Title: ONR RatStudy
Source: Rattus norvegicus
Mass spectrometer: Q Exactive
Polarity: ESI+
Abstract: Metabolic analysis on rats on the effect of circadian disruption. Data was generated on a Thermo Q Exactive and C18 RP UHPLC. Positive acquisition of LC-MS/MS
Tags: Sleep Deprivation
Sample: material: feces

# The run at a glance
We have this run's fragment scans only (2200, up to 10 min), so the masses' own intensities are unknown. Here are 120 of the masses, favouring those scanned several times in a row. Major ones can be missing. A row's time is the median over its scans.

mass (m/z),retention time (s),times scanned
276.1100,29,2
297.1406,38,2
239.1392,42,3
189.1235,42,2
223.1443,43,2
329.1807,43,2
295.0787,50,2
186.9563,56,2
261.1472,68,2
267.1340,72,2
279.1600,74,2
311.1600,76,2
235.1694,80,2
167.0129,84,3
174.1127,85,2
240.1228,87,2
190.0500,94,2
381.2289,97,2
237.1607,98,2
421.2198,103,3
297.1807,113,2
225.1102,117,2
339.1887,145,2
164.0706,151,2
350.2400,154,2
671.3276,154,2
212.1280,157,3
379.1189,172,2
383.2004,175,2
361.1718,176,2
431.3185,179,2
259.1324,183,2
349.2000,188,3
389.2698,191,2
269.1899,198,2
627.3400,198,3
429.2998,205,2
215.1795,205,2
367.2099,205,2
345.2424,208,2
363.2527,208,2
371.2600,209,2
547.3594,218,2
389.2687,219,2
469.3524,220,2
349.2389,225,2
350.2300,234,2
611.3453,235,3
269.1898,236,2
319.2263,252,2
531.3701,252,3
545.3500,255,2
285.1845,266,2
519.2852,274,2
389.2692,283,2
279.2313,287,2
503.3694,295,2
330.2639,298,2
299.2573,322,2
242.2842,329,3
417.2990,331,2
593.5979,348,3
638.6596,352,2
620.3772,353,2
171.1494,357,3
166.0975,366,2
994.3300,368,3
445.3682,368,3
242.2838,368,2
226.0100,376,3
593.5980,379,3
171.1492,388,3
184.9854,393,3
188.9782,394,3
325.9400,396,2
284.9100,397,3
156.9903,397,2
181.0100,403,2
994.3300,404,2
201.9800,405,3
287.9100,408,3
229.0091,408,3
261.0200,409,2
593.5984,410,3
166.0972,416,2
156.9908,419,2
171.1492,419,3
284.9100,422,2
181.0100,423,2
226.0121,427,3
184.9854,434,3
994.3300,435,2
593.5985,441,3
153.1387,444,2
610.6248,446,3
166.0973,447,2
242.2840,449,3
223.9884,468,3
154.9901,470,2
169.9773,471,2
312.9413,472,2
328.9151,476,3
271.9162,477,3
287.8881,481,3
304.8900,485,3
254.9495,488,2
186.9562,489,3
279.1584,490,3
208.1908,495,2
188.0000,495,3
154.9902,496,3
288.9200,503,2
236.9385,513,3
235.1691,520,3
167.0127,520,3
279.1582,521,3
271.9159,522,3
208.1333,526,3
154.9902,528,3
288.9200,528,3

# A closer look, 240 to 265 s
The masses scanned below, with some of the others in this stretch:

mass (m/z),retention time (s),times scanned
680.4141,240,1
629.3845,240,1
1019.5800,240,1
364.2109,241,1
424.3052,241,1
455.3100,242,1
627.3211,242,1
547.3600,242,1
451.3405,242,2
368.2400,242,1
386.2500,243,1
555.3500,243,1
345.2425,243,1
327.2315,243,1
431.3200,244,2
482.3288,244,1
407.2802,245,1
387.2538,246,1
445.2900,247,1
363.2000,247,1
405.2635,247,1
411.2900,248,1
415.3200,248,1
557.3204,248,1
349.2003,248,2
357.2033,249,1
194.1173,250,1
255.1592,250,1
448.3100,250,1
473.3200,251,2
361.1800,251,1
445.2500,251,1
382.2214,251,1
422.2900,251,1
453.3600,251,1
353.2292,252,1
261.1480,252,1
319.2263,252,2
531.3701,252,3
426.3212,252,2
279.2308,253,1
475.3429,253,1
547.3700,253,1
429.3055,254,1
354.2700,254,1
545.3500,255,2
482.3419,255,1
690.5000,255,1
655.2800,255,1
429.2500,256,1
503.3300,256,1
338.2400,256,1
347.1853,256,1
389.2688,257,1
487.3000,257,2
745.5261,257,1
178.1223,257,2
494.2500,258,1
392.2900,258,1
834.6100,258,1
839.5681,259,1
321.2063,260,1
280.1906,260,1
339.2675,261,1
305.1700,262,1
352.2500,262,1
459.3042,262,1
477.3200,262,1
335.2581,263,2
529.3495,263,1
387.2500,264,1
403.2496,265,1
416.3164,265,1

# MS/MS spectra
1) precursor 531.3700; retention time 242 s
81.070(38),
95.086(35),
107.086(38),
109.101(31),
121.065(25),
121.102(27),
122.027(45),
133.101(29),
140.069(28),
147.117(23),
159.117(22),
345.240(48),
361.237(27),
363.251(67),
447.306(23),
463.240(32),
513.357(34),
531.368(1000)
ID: Ion formula probably C32H51O6+. A better scan would help confirm this.
Fragment ions: 531.368 C32H51O6+ (precursor) | 513.357 C32H49O5+ (H2O lost) | 363.251 C22H35O4+ | 361.237 C22H33O4+ | 345.240 C22H33O3+ | 159.117 C12H15+ | 147.117 C11H15+ | 133.101 C10H13+ | 121.102 C9H13+ | 121.065 C8H9O+ | 109.101 C8H13+ | 107.086 C8H11+ | 95.086 C7H11+ | 81.070 C6H9+

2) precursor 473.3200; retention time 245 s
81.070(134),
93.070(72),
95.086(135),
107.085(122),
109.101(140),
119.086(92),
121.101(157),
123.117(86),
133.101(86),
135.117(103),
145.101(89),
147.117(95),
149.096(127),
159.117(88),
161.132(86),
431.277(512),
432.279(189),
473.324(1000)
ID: Likely formula C27H46O5 ([M+Na]+, ion C27H46NaO5+).
Fragment ions: 473.324 C27H46NaO5+ (precursor) | 431.277 C24H40NaO5+ (C3H6 lost) | 161.132 C12H17+ | 159.117 C12H15+ | 149.096 C10H13O+ | 147.117 C11H15+ | 145.101 C11H13+ | 135.117 C10H15+ | 133.101 C10H13+ | 123.117 C9H15+ | 121.101 C9H13+ | 119.086 C9H11+ | 109.101 C8H13+ | 107.085 C8H11+ | 95.086 C7H11+ | 93.070 C7H9+ | 81.070 C6H9+
Structure candidates for C27H46O5 [M+Na]+, most likely first: CC(C)OC(=O)CCC(C)C1CCC2C3C(O)C(O)C4CC(O)CCC4(C)C3CCC12C 14% | CCCOC(=O)CCC(C)C1CCC2C3C(O)CC4CC(O)CCC4(C)C3CC(O)C12C 3% | something else 83%

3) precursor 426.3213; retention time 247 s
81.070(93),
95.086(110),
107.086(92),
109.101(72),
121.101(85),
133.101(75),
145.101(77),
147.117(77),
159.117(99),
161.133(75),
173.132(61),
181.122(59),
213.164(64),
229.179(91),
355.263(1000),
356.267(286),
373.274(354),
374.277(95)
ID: Level 3: C24H40O5 | [M+NH4]+ | cholic acid or isomer | CC(CCC(=O)O)C1CCC2C3C(O)CC4CC(O)CCC4(C)C3CC(O)C12C. Compound class: Lipids and lipid-like molecules > Steroids and steroid derivatives.
Fragment ions: 373.274 C24H37O3+ (2 H2O + NH3 lost) | 355.263 C24H35O2+ | 213.164 C16H21+ | 173.132 C13H17+ | 161.133 C12H17+ | 159.117 C12H15+ | 147.117 C11H15+ | 145.101 C11H13+ | 133.101 C10H13+ | 121.101 C9H13+ | 107.086 C8H11+ | 95.086 C7H11+ | 81.070 C6H9+

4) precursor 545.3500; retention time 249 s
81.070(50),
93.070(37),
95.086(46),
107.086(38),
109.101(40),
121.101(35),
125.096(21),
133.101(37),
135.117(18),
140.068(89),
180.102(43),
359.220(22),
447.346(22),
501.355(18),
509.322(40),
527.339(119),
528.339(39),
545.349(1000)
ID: Ion formula probably C32H49O7+. A better scan would help confirm this.
Fragment ions: 545.349 C32H49O7+ (precursor) | 527.339 C32H47O6+ (H2O lost) | 501.355 C31H49O5+ (CO2 lost) | 447.346 C28H47O4+ (C4H2O3 lost) | 359.220 C22H31O4+ | 135.117 C10H15+ | 133.101 C10H13+ | 125.096 C8H13O+ | 121.101 C9H13+ | 109.101 C8H13+ | 107.086 C8H11+ | 95.086 C7H11+ | 93.070 C7H9+ | 81.070 C6H9+

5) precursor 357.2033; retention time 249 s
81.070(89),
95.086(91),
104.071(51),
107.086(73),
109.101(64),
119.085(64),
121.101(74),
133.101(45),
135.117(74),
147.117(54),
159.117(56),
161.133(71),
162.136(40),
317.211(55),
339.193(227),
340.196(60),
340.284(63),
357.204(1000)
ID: Likely formula C20H30O4 ([M+Na]+, ion C20H30NaO4+).
Fragment ions: 357.204 C20H30NaO4+ (precursor) | 339.193 C20H28NaO3+ (H2O lost) | 161.133 C12H17+ | 159.117 C12H15+ | 147.117 C11H15+ | 135.117 C10H15+ | 133.101 C10H13+ | 121.101 C9H13+ | 119.085 C9H11+ | 109.101 C8H13+ | 107.086 C8H11+ | 95.086 C7H11+ | 81.070 C6H9+

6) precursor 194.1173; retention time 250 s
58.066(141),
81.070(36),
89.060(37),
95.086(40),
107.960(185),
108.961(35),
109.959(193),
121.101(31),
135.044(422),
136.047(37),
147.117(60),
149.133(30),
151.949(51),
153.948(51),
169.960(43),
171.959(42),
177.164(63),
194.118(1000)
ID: Likely formula C11H15NO2 ([M+H]+, ion C11H16NO2+).

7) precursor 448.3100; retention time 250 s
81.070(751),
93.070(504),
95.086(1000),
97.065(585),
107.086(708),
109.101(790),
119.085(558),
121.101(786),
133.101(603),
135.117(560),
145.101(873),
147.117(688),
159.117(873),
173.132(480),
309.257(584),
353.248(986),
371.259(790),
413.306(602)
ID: Ion formula probably C27H43O5+. What was isolated is the M+1 isotope of that ion.

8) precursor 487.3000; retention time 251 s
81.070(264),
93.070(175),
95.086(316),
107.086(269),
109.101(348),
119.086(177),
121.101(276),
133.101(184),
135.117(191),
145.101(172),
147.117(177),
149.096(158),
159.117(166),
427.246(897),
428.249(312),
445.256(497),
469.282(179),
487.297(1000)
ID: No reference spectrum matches. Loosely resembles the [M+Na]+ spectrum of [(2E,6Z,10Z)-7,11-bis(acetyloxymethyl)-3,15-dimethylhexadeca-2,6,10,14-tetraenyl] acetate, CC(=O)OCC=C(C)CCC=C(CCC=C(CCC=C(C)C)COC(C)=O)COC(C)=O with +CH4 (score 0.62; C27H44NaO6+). Tentative formulas, best first: C24H43N2O8+ 0.09. Precursor loses C3H6 to 445.256. Fragments with one fitting formula: 159.117 C12H15+, 147.117 C11H15+, 145.101 C11H13+, 135.117 C10H15+, 133.101 C10H13+, 121.101 C9H13+, 119.086 C9H11+, 109.101 C8H13+, 107.086 C8H11+, 95.086 C7H11+, 93.070 C7H9+, 81.070 C6H9+.

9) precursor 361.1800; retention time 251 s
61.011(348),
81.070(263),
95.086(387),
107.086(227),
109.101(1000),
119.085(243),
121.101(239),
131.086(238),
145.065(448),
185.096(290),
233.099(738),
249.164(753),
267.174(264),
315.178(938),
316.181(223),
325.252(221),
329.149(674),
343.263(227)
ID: Ion formula probably C21H29O3S+.
Fragment ions: 315.178 C20H27OS+ (CH2O2 lost) | 267.174 C19H23O+ (C2H6O2S lost) | 249.164 C19H21+ | 233.099 C14H17OS+ | 185.096 C13H13O+ | 145.065 C10H9O+ | 131.086 C10H11+ | 121.101 C9H13+ | 119.085 C9H11+ | 109.101 C8H13+ | 107.086 C8H11+ | 95.086 C7H11+ | 81.070 C6H9+ | 61.011 C2H5S+

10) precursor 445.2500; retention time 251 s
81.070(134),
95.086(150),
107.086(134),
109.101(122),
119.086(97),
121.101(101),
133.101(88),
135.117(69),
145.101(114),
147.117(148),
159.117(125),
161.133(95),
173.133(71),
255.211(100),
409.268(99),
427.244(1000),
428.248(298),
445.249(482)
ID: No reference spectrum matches. Formula: undetermined. Fragments with one fitting formula: 173.133 C13H17+, 161.133 C12H17+, 159.117 C12H15+, 147.117 C11H15+, 145.101 C11H13+, 135.117 C10H15+, 133.101 C10H13+, 121.101 C9H13+, 119.086 C9H11+, 109.101 C8H13+, 107.086 C8H11+, 95.086 C7H11+, 81.070 C6H9+.

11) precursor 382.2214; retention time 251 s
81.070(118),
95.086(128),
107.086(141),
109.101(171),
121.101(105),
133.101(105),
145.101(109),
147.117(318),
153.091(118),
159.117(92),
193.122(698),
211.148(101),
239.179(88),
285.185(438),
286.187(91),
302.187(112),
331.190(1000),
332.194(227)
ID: Likely formula C20H28O6 ([M+NH4]+, ion C20H32NO6+).
Fragment ions: 285.185 C19H25O2+ | 239.179 C18H23+ | 193.122 C12H17O2+ | 159.117 C12H15+ | 153.091 C9H13O2+ | 147.117 C11H15+ | 145.101 C11H13+ | 133.101 C10H13+ | 121.101 C9H13+ | 109.101 C8H13+ | 107.086 C8H11+ | 95.086 C7H11+ | 81.070 C6H9+

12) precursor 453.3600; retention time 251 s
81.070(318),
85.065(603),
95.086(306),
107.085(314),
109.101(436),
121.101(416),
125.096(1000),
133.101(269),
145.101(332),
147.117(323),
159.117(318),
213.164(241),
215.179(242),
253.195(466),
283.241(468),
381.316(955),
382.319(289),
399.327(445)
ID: Tentatively 5beta-Bufol, CC(CCCC(C)(O)CO)C1CCC2C3C(O)CC4CC(O)CCC4(C)C3CC(O)C12C or a related isomer (C27H48O5, [M+H]+). Likely class: Steroids and steroid derivatives.
Fragment ions: 399.327 C27H43O2+ (3 H2O lost) | 381.316 C27H41O+ | 215.179 C16H23+ | 213.164 C16H21+ | 159.117 C12H15+ | 147.117 C11H15+ | 145.101 C11H13+ | 133.101 C10H13+ | 125.096 C8H13O+ | 121.101 C9H13+ | 109.101 C8H13+ | 107.085 C8H11+ | 95.086 C7H11+ | 85.065 C5H9O+ | 81.070 C6H9+

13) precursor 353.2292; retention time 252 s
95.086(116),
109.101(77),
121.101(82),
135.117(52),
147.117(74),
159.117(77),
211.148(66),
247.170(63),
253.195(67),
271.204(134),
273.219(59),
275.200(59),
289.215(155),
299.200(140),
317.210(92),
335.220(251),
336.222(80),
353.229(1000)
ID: Ion formula probably C20H33O5+. A better scan would help confirm this.
Fragment ions: 353.229 C20H33O5+ (precursor) | 335.220 C20H31O4+ (H2O lost) | 317.210 C20H29O3+ (2 H2O lost) | 299.200 C20H27O2+ (3 H2O lost) | 289.215 C19H29O2+ (CH2O2 + H2O lost) | 275.200 C18H27O2+ (C2H6O3 lost) | 273.219 C19H29O+ (CH4O4 lost) | 271.204 C19H27O+ | 253.195 C19H25+ | 247.170 C16H23O2+ | 159.117 C12H15+ | 147.117 C11H15+ | 135.117 C10H15+ | 121.101 C9H13+ | 109.101 C8H13+ | 95.086 C7H11+

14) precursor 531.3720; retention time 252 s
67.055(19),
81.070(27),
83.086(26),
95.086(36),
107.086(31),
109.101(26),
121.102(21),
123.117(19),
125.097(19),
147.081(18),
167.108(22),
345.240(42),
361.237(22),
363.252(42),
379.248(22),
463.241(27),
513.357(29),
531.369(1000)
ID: Ion formula probably C32H51O6+. A better scan would help confirm this.
Fragment ions: 531.369 C32H51O6+ (precursor) | 513.357 C32H49O5+ (H2O lost) | 379.248 C22H35O5+ | 363.252 C22H35O4+ | 361.237 C22H33O4+ | 345.240 C22H33O3+ | 167.108 C10H15O2+ | 147.081 C10H11O+ | 125.097 C8H13O+ | 123.117 C9H15+ | 121.102 C9H13+ | 109.101 C8H13+ | 107.086 C8H11+ | 95.086 C7H11+ | 83.086 C6H11+ | 81.070 C6H9+ | 67.055 C5H7+

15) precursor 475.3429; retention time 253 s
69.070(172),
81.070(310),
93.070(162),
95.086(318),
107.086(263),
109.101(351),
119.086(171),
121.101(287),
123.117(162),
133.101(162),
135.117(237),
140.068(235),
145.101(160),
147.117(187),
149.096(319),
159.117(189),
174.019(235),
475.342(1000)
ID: Elutes with scan 12, and together they fit one molecule, C27H48O5, as [M+H]+ there and [M+Na]+ here. That would make the ion C27H48NaO5+.
Fragment ions: 475.342 C27H48NaO5+ (precursor) | 159.117 C12H15+ | 149.096 C10H13O+ | 147.117 C11H15+ | 145.101 C11H13+ | 135.117 C10H15+ | 133.101 C10H13+ | 123.117 C9H15+ | 121.101 C9H13+ | 119.086 C9H11+ | 109.101 C8H13+ | 107.086 C8H11+ | 95.086 C7H11+ | 93.070 C7H9+ | 81.070 C6H9+ | 69.070 C5H9+

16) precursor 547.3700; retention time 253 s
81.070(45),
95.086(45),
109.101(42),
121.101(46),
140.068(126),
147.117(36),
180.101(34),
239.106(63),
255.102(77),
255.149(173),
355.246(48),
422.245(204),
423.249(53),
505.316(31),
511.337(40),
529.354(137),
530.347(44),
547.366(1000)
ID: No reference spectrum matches. Formula: undetermined. Precursor loses NH3 to 530.347. Fragments with one fitting formula: 147.117 C11H15+, 121.101 C9H13+, 109.101 C8H13+, 95.086 C7H11+, 81.070 C6H9+.

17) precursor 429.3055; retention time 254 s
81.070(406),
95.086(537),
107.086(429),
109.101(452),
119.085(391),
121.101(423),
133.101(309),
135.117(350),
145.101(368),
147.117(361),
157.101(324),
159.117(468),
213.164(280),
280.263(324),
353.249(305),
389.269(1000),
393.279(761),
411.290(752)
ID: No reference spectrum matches. Formula: undetermined. Fragments with one fitting formula: 159.117 C12H15+, 157.101 C12H13+, 147.117 C11H15+, 145.101 C11H13+, 135.117 C10H15+, 133.101 C10H13+, 121.101 C9H13+, 119.085 C9H11+, 109.101 C8H13+, 107.086 C8H11+, 95.086 C7H11+, 81.070 C6H9+.

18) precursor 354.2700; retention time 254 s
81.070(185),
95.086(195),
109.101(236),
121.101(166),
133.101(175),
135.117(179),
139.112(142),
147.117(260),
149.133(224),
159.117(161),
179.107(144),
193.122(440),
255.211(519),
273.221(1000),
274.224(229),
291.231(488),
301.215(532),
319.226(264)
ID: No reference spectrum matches. Formula: undetermined. Fragments with one fitting formula: 149.133 C11H17+, 147.117 C11H15+, 135.117 C10H15+, 133.101 C10H13+, 121.101 C9H13+, 109.101 C8H13+, 95.086 C7H11+, 81.070 C6H9+.

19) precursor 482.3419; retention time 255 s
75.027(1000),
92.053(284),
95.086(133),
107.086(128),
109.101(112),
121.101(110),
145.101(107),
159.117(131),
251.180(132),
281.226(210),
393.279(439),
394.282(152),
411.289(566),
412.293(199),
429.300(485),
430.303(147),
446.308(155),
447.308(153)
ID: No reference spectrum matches. Formula: undetermined. Precursor loses H2O + NH3 to 447.308. Fragments with one fitting formula: 159.117 C12H15+, 145.101 C11H13+, 121.101 C9H13+, 109.101 C8H13+, 107.086 C8H11+, 95.086 C7H11+.

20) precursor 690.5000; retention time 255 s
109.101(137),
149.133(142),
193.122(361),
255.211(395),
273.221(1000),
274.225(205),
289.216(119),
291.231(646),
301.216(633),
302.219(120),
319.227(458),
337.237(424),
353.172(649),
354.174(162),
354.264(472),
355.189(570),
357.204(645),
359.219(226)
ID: Ion formula probably C40H68NO8+. A better scan would help confirm this.
Fragment ions: 359.219 C22H31O4+ | 357.204 C22H29O4+ | 355.189 C22H27O4+ | 354.264 C20H36NO4+ | 353.172 C22H25O4+ | 337.237 C20H33O4+ | 319.227 C20H31O3+ | 301.216 C20H29O2+ | 291.231 C19H31O2+ | 289.216 C19H29O2+ | 273.221 C19H29O+ | 255.211 C19H27+ | 193.122 C12H17O2+ | 149.133 C11H17+ | 109.101 C8H13+

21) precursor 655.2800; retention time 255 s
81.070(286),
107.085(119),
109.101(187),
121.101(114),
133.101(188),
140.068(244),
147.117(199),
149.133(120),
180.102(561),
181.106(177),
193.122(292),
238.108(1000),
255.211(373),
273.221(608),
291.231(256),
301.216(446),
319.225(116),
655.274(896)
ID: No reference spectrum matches. Formula: undetermined. Fragments with one fitting formula: 149.133 C11H17+, 147.117 C11H15+, 133.101 C10H13+, 121.101 C9H13+, 109.101 C8H13+, 107.085 C8H11+, 81.070 C6H9+.

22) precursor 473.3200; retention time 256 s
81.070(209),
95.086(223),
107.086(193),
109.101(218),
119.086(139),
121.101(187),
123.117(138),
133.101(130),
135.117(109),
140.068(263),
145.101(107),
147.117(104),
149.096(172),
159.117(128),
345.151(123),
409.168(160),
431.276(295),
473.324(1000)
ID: Likely formula C27H46O5 ([M+Na]+, ion C27H46NaO5+).
Fragment ions: 473.324 C27H46NaO5+ (precursor) | 431.276 C24H40NaO5+ (C3H6 lost) | 159.117 C12H15+ | 149.096 C10H13O+ | 147.117 C11H15+ | 145.101 C11H13+ | 135.117 C10H15+ | 133.101 C10H13+ | 123.117 C9H15+ | 121.101 C9H13+ | 119.086 C9H11+ | 109.101 C8H13+ | 107.086 C8H11+ | 95.086 C7H11+ | 81.070 C6H9+
Structure candidates for C27H46O5 [M+Na]+, most likely first: CC(C)OC(=O)CCC(C)C1CCC2C3C(O)C(O)C4CC(O)CCC4(C)C3CCC12C 14% | CCCOC(=O)CCC(C)C1CCC2C3C(O)CC4CC(O)CCC4(C)C3CC(O)C12C 3% | something else 83%

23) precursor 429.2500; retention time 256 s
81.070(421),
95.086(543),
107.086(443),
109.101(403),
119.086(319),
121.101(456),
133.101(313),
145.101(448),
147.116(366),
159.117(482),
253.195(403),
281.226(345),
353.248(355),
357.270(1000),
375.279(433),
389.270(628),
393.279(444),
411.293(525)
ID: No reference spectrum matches. Formula: undetermined. Fragments with one fitting formula: 159.117 C12H15+, 145.101 C11H13+, 133.101 C10H13+, 121.101 C9H13+, 119.086 C9H11+, 109.101 C8H13+, 107.086 C8H11+, 95.086 C7H11+, 81.070 C6H9+.

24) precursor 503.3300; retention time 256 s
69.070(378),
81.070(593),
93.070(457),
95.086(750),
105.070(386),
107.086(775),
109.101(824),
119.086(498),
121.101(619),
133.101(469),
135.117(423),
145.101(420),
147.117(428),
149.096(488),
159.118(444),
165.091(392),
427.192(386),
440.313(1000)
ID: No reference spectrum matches. Tentative formulas, best first: C29H47N2O3S+ 0.12. Fragments with one fitting formula: 159.118 C12H15+, 147.117 C11H15+, 145.101 C11H13+, 135.117 C10H15+, 133.101 C10H13+, 119.086 C9H11+, 109.101 C8H13+, 107.086 C8H11+, 105.070 C8H9+, 95.086 C7H11+, 93.070 C7H9+, 81.070 C6H9+, 69.070 C5H9+.

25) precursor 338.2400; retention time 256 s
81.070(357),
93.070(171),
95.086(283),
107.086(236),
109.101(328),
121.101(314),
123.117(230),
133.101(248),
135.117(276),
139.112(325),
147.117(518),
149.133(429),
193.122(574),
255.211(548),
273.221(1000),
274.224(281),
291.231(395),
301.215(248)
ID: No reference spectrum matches. Formula: undetermined. Fragments with one fitting formula: 135.117 C10H15+, 133.101 C10H13+, 123.117 C9H15+, 121.101 C9H13+, 109.101 C8H13+, 107.086 C8H11+, 95.086 C7H11+, 93.070 C7H9+, 81.070 C6H9+.

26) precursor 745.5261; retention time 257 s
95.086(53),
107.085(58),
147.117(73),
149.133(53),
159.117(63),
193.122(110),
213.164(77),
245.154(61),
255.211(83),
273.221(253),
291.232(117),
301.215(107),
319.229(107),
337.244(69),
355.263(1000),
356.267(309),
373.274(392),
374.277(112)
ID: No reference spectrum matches. Formula: undetermined. Fragments with one fitting formula: 159.117 C12H15+, 149.133 C11H17+, 147.117 C11H15+, 107.085 C8H11+, 95.086 C7H11+.

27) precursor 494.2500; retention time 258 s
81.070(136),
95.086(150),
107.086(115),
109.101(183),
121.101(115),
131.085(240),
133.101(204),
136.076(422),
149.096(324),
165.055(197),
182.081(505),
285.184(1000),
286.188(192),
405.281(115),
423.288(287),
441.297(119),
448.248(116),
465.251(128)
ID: Likely formula C29H35NO6 ([M+H]+, ion C29H36NO6+).
Fragment ions: 448.248 C28H34NO4+ (CH2O2 lost) | 285.184 C19H25O2+ | 182.081 C9H12NO3+ | 165.055 C9H9O3+ | 149.096 C10H13O+ | 136.076 C8H10NO+ | 133.101 C10H13+ | 131.085 C10H11+ | 121.101 C9H13+ | 109.101 C8H13+ | 107.086 C8H11+ | 95.086 C7H11+ | 81.070 C6H9+

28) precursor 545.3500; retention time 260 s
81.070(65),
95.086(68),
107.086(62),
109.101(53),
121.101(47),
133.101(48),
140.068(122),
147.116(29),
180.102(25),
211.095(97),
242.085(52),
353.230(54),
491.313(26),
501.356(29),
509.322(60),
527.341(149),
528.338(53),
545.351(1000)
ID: Ion formula probably C32H49O7+.
Fragment ions: 545.351 C32H49O7+ (precursor) | 527.341 C32H47O6+ (H2O lost) | 509.322 C32H45O5+ (2 H2O lost) | 501.356 C31H49O5+ (CO2 lost) | 491.313 C32H43O4+ (3 H2O lost) | 353.230 C20H33O5+ | 147.116 C11H15+ | 133.101 C10H13+ | 121.101 C9H13+ | 109.101 C8H13+ | 107.086 C8H11+ | 95.086 C7H11+ | 81.070 C6H9+

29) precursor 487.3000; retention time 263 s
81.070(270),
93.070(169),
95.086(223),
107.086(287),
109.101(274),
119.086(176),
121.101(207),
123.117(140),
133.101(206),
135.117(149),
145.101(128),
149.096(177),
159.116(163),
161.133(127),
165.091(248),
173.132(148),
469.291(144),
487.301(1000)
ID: Likely formula C27H44O6 ([M+Na]+, ion C27H44NaO6+). A better scan would help confirm this.
Fragment ions: 487.301 C27H44NaO6+ (precursor) | 469.291 C27H42NaO5+ (H2O lost) | 173.132 C13H17+ | 165.091 C10H13O2+ | 161.133 C12H17+ | 159.116 C12H15+ | 149.096 C10H13O+ | 145.101 C11H13+ | 135.117 C10H15+ | 133.101 C10H13+ | 123.117 C9H15+ | 121.101 C9H13+ | 119.086 C9H11+ | 109.101 C8H13+ | 107.086 C8H11+ | 95.086 C7H11+ | 93.070 C7H9+ | 81.070 C6H9+

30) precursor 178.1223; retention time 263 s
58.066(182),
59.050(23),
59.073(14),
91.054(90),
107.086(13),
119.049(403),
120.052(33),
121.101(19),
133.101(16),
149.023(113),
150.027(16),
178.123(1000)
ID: Tentatively trimethyl(phenacyl)azanium, C[N+](C)(C)CC(=O)c1ccccc1 (C11H16NO, [M]+).
Fragment ions: 178.123 C11H16NO+ (precursor) | 121.101 C9H13+ (C2H3NO lost) | 119.049 C8H7O+ (C3H9N lost) | 91.054 C7H7+ (C4H9NO lost) | 59.050 C3H7O+ | 58.066 C3H8N+
Structure candidates for C11H16NO [M]+, most likely first: trimethyl(phenacyl)azanium, C[N+](C)(C)CC(=O)c1ccccc1 60% | something else 40%

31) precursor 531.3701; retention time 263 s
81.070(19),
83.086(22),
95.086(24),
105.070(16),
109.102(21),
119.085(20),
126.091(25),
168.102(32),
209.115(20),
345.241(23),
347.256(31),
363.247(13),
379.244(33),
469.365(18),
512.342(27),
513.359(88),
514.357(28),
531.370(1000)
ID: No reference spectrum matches. Formula: undetermined. Precursor loses H2O to 513.359. Fragments with one fitting formula: 119.085 C9H11+, 109.102 C8H13+, 105.070 C8H9+, 95.086 C7H11+, 83.086 C6H11+, 81.070 C6H9+.

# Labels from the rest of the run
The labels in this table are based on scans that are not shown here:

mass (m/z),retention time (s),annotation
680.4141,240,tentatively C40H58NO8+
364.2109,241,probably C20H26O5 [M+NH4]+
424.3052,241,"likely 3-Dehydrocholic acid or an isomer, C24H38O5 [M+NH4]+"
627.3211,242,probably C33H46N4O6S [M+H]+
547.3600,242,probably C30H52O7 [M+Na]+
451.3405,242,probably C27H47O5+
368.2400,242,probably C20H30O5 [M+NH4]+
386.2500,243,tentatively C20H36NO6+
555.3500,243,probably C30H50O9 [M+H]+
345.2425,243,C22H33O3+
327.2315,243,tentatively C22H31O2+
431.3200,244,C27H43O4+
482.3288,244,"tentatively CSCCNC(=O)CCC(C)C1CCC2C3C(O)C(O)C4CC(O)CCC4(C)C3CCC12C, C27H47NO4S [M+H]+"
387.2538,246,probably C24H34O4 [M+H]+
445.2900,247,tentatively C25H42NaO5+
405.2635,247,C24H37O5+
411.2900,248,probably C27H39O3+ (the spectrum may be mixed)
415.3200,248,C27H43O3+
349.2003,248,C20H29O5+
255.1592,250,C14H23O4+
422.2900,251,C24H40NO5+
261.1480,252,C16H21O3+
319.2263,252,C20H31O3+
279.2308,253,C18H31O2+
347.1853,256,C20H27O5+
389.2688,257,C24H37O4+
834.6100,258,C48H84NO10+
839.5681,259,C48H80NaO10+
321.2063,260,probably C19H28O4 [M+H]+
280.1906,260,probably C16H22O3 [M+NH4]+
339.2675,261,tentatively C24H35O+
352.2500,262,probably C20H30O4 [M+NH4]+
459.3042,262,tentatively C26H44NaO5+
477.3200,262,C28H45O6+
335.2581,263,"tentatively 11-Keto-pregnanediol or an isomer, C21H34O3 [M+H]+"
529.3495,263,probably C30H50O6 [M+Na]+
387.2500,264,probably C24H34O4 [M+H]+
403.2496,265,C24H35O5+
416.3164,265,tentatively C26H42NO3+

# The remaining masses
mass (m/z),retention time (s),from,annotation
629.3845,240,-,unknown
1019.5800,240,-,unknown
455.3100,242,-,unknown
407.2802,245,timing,probably [M+H]+ of the molecule that gives 424.3052 (likely 3-Dehydrocholic acid or an isomer)
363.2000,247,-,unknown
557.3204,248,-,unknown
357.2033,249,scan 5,probably C20H30O4 [M+Na]+
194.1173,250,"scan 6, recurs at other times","probably C11H15NO2 [M+H]+ (perhaps background, or a peak's tail)"
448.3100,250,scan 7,perhaps an isotope peak of C27H43O5+
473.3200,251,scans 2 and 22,probably C27H46O5 [M+Na]+
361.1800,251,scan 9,tentatively C21H29O3S+
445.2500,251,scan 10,unknown
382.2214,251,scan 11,probably C20H28O6 [M+NH4]+
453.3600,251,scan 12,"tentatively 5beta-Bufol or an isomer, C27H48O5 [M+H]+"
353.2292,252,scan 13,tentatively C20H33O5+
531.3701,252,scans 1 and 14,tentatively C32H51O6+
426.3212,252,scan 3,"tentatively cholic acid or an isomer, C24H40O5 [M+NH4]+"
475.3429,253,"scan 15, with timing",probably [M+Na]+ of the molecule that gives 453.3600 (tentatively 5beta-Bufol or an isomer)
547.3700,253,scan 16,unknown
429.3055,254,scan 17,unknown
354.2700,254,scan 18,unknown
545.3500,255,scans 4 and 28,tentatively C32H49O7+
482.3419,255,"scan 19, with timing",probably [M+NH4]+ of the molecule that gives 487.3000 (C27H44O6)
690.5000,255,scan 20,tentatively C40H68NO8+
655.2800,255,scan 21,unknown
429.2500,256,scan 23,unknown
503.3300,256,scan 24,unknown
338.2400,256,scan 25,unknown
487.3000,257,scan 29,probably C27H44O6 [M+Na]+
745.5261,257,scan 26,unknown
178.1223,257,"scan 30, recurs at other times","tentatively trimethyl(phenacyl)azanium, C11H16NO [M]+ (perhaps background, or a peak's tail)"
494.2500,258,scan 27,probably C29H35NO6 [M+H]+
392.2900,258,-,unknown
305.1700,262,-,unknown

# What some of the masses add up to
- At 241 s, 2 masses probably come from one molecule, likely 3-Dehydrocholic acid or an isomer (C24H38O5): 424.3052 [M+NH4]+ and 407.2802 [M+H]+.
- At 251 s, 2 masses probably come from one molecule, tentatively 5beta-Bufol or an isomer (C27H48O5): 453.3600 [M+H]+ and 475.3429 [M+Na]+.
- At 257 s, 2 masses probably come from one molecule, C27H44O6: 487.3000 [M+Na]+ and 482.3419 [M+NH4]+.